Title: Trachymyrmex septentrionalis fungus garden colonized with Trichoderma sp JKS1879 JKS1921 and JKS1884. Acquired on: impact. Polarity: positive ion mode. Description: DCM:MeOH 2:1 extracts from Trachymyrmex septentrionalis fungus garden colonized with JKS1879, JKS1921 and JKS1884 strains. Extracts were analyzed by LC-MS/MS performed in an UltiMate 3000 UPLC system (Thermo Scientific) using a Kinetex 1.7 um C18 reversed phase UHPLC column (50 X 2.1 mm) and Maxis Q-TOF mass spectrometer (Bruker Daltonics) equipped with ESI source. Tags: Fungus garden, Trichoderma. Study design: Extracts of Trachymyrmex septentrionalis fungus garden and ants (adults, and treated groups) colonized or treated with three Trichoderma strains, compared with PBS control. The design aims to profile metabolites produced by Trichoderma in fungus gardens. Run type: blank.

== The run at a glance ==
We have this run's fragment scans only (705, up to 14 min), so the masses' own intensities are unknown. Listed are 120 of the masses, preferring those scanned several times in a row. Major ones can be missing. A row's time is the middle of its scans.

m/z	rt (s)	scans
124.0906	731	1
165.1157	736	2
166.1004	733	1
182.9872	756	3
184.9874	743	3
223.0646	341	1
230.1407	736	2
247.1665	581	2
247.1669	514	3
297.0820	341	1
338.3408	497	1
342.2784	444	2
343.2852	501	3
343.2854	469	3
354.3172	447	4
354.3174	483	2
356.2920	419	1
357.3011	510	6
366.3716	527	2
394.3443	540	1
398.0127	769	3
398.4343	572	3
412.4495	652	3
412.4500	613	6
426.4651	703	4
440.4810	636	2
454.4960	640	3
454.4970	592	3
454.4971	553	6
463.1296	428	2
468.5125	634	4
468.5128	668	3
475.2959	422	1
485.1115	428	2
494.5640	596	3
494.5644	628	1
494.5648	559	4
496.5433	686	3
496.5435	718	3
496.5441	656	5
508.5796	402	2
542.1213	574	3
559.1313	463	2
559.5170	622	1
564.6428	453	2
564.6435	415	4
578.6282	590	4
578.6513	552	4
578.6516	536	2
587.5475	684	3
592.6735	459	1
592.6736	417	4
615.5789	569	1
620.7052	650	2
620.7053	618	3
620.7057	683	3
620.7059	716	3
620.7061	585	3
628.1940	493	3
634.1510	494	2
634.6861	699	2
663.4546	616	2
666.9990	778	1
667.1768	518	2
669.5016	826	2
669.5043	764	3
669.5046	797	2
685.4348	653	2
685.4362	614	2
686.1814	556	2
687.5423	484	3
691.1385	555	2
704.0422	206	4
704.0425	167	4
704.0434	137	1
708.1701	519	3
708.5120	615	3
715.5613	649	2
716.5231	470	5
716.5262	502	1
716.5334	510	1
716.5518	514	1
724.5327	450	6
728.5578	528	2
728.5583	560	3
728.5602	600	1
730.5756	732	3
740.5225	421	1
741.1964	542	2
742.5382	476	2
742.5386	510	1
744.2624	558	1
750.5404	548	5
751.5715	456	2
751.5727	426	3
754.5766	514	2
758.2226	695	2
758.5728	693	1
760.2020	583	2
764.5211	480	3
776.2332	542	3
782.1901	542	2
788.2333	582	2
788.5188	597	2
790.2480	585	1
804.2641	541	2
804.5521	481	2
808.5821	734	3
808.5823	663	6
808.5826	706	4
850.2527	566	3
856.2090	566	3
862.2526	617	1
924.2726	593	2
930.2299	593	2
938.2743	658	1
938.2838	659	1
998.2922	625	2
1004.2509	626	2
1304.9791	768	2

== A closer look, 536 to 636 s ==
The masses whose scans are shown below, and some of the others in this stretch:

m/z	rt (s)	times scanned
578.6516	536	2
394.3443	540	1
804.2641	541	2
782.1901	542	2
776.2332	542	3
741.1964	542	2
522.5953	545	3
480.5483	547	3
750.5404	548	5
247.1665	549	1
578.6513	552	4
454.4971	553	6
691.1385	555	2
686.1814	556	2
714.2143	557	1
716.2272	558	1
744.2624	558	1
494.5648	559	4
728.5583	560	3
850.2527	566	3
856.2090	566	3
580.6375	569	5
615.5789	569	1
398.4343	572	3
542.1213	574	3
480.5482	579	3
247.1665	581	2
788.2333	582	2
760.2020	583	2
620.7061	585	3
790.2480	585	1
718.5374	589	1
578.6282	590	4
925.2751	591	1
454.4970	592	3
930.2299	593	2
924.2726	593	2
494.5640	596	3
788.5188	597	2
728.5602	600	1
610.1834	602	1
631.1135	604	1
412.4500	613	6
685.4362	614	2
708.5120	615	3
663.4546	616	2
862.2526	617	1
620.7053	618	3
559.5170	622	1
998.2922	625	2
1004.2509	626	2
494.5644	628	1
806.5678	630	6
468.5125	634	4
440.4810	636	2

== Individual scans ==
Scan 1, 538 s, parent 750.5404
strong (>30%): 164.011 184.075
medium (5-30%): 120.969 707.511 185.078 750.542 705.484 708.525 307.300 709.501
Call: Tentative composition C41H78NNaO7P+. Class: Glycerophospholipids.
Peak formulas, by exact mass: 750.542 precursor; 705.484 C39H71NaO7P+ (loss of C2H7N); 120.969 C2H2O4P+

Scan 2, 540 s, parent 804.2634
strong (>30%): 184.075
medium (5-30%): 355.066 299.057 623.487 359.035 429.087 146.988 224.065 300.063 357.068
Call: Reads as siloxane background ion. This scan alone may not settle the call.

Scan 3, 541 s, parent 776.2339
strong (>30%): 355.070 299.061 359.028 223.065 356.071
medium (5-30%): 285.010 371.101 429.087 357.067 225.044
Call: Reads as siloxane background ion.

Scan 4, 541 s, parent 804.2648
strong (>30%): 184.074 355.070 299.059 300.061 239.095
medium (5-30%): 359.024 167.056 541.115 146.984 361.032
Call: Reads as siloxane background ion. This scan alone may not settle the call.

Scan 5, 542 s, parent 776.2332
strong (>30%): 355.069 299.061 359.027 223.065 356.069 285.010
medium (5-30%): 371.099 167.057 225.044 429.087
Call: Reads as siloxane background ion.

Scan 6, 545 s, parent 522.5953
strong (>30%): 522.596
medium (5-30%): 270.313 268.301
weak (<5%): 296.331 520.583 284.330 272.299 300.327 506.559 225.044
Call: Ion formula C36H76N+; adduct and structure open. This scan alone may not settle the call.

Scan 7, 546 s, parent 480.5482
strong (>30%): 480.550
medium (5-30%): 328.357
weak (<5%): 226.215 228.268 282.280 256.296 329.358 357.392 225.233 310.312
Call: Tentative composition C33H70N+. This scan alone may not settle the call.

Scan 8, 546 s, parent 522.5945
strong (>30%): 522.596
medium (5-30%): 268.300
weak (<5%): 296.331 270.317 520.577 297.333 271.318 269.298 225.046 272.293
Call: Ion formula C36H76N+; adduct and structure open. This scan alone may not settle the call.
Peak formulas, by exact mass: 522.596 precursor; 296.331 C20H42N+; 270.317 C18H40N+; 268.300 C18H38N+

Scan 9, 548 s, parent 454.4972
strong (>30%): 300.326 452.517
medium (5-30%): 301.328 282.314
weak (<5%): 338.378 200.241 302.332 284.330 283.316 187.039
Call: Tentative composition C30H64NO+.
Peak formulas, by exact mass: 300.326 C19H42NO+ (loss of C11H22)

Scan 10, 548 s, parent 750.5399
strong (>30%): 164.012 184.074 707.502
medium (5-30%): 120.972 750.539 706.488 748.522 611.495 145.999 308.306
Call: Tentatively the lipid PE O-36:3 (C41H78NO7P, [M+Na]+).
Peak formulas, by exact mass: 750.539 precursor; 707.502 C39H73NaO7P+ (loss of C2H5N); 145.999 C2H6NNaO3P+

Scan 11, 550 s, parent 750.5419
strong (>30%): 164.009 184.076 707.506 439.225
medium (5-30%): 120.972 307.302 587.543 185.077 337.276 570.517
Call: Tentatively the lipid PE O-36:3 (C41H78NO7P, [M+Na]+).
Peak formulas, by exact mass: 707.506 C39H73NaO7P+ (loss of C2H5N); 439.225 C21H37NaO6P+; 337.276 C21H37O3+; 307.302 C21H39O+; 184.076 C12H10NO+; 164.009 C2H8NNaO4P+

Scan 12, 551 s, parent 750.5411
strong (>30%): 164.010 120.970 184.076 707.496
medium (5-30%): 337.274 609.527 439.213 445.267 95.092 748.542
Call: Tentative composition C41H78NNaO7P+. Class: Glycerophospholipids.
Peak formulas, by exact mass: 439.213 C20H35NNaO6P+•; 164.010 C2H8NNaO4P+; 120.970 C2H2O4P+

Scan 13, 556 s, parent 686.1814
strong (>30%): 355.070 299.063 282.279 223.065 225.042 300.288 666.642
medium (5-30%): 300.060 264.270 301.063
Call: Reads as siloxane background ion.

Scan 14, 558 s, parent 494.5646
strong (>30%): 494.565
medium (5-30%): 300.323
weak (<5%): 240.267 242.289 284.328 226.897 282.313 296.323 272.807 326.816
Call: Tentative composition C34H72N+.

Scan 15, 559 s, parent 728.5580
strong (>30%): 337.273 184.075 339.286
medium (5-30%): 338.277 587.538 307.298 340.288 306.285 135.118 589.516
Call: Ion formula C41H79NO7P+; adduct and structure open. Class: Glycerophospholipids.
Peak formulas, by exact mass: 337.273 C21H37O3+; 184.075 C5H15NO4P+; 135.118 C10H15+

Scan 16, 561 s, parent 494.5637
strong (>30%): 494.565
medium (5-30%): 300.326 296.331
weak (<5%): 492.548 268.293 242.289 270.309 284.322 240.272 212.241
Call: Tentative composition C34H72N+.

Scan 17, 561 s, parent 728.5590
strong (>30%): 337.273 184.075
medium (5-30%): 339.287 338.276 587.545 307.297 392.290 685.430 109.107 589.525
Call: Tentative composition C41H79NO7P+. This scan alone may not settle the call.

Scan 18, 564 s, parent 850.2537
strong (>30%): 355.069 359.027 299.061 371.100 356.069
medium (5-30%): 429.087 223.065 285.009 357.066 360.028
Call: Reads as siloxane background ion.

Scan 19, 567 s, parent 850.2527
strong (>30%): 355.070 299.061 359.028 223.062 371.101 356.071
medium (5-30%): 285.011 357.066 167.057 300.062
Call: Reads as siloxane background ion.

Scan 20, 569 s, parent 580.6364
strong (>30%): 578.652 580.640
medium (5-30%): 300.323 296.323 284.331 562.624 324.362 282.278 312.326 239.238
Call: Tentative composition C39H82NO+. This scan alone may not settle the call. Some main peaks are unassigned, so the spectrum may be mixed.

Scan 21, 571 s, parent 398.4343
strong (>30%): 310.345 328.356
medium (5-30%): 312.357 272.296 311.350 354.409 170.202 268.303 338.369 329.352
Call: Tentative composition C26H56NO+. This scan alone may not settle the call.

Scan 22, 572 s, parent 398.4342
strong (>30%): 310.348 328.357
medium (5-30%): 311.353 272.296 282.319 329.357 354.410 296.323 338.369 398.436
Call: Tentative composition C26H56NO+. This scan alone may not settle the call.
Peak formulas, by exact mass: 398.436 precursor; 354.410 C24H52N+ (loss of C2H4O); 328.357 C21H46NO+ (loss of C5H10); 310.348 C21H44N+ (loss of C5H12O); 282.319 C19H40N+ (loss of C7H16O); 272.296 C17H38NO+ (loss of C9H18)

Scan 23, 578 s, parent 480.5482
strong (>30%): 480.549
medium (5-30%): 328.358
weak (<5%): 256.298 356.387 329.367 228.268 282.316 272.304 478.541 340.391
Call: Tentative composition C33H70N+. This scan alone may not settle the call.

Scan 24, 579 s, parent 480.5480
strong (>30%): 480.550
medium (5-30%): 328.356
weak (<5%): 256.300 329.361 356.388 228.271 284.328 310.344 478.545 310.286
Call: Tentative composition C33H70N+. This scan alone may not settle the call.

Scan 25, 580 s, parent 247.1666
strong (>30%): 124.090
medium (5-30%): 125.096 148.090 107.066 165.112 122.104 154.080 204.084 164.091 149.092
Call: Ion formula C12H19N6+; adduct and structure open. This scan alone may not settle the call. Some main peaks are unassigned, so the spectrum may be mixed.

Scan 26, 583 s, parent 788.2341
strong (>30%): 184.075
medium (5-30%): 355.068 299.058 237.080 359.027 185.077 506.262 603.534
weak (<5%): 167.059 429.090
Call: Reads as siloxane background ion. This scan alone may not settle the call.

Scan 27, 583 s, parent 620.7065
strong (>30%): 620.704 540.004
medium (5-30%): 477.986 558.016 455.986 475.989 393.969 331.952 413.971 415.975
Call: Reads as inorganic or metal-containing ion.

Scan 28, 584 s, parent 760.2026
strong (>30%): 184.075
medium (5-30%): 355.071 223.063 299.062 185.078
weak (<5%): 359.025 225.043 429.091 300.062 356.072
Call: Reads as siloxane background ion. This scan alone may not settle the call.

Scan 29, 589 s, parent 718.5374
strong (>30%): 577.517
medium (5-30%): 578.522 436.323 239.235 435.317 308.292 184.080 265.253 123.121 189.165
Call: [M+H]+ of PE 34:1, C39H76NO8P (rule-based lipid annotation).
Peak formulas, by exact mass: 436.323 C22H47NO5P+; 265.253 C18H33O+; 189.165 C14H21+

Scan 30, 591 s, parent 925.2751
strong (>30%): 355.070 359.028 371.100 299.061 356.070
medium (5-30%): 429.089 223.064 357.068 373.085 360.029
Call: Reads as siloxane background ion.

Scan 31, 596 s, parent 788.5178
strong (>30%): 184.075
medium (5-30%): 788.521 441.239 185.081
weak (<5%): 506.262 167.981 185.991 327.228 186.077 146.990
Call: Level 4: C45H75NO8P+.
Peak formulas, by exact mass: 788.521 precursor; 184.075 C5H15NO4P+

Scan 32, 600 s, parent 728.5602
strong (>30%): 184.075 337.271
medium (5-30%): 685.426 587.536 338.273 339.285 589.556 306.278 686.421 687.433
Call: Tentative composition C41H79NO7P+. Class: Glycerophospholipids.
Peak formulas, by exact mass: 589.556 C39H73O3+ (loss of C2H6NO4P); 184.075 C5H15NO4P+

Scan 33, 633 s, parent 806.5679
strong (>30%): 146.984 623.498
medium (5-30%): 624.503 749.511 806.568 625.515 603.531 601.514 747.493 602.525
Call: Tentative composition C44H82NNaO8P+. Class: Glycerophospholipids.
Peak formulas, by exact mass: 806.568 precursor; 749.511 C41H75NaO8P+ (loss of C3H7N); 747.493 C41H73NaO8P+ (loss of C3H9N); 146.984 C4H4O4P+

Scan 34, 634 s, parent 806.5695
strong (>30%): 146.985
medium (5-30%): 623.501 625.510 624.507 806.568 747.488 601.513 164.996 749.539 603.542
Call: Tentatively the lipid PC 38:6 (C46H80NO8P, [M+H]+).
Peak formulas, by exact mass: 806.568 precursor; 749.539 C43H76NO7P+•; 164.996 C4H6O5P+; 146.985 C4H4O4P+

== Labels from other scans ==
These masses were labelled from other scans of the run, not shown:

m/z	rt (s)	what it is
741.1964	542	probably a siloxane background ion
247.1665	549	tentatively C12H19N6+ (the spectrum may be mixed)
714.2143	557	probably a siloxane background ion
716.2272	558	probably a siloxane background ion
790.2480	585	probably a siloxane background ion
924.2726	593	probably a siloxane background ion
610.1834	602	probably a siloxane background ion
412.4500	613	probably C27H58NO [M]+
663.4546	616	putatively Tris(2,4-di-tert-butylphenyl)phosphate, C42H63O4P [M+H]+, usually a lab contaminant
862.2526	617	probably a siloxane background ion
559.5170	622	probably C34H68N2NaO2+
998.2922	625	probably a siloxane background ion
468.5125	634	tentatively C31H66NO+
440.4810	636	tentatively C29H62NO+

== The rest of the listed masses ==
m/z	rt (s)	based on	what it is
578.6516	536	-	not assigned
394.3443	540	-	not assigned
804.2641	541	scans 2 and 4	probably a siloxane background ion
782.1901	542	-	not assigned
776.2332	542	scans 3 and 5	probably a siloxane background ion
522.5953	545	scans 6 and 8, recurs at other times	probably C36H76N+ (perhaps background, or a peak's tail)
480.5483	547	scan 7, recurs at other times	tentatively C33H70N+ (perhaps background, or a peak's tail)
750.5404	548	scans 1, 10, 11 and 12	tentatively PE O-36:3, C41H78NO7P [M+Na]+
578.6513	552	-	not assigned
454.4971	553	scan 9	tentatively C30H64NO+
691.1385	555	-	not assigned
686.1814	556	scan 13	probably a siloxane background ion
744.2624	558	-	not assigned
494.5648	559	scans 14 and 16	tentatively C34H72N+
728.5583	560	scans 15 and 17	C41H79NO7P+
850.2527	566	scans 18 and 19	probably a siloxane background ion
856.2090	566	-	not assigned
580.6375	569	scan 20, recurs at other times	tentatively C39H82NO+ (the spectrum may be mixed) (perhaps background, or a peak's tail)
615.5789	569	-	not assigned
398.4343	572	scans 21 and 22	tentatively C26H56NO+
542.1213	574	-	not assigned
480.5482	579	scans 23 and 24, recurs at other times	tentatively C33H70N+ (perhaps background, or a peak's tail)
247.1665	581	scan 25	probably C12H19N6+ (the spectrum may be mixed)
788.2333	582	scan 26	probably a siloxane background ion
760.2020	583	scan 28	probably a siloxane background ion
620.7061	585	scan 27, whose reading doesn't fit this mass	not assigned
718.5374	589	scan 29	PE 34:1, C39H76NO8P [M+H]+
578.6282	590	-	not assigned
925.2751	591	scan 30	probably a siloxane background ion
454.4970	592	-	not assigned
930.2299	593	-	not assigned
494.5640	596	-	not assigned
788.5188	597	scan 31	C45H75NO8P+
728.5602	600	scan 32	tentatively C41H79NO7P+
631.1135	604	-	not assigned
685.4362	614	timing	probably [M+Na]+ of the molecule that gives 663.4546 (putatively Tris(2,4-di-tert-butylphenyl)phosphate), usually a lab contaminant
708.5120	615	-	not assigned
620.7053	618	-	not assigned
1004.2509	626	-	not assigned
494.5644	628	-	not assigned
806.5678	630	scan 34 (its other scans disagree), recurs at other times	tentatively PC 38:6, C46H80NO8P [M+H]+ (perhaps background, or a peak's tail)

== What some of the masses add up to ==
- At 616 s, 2 masses probably come from one molecule, putatively Tris(2,4-di-tert-butylphenyl)phosphate (C42H63O4P), usually a lab contaminant: 663.4546 [M+H]+ and 685.4362 [M+Na]+.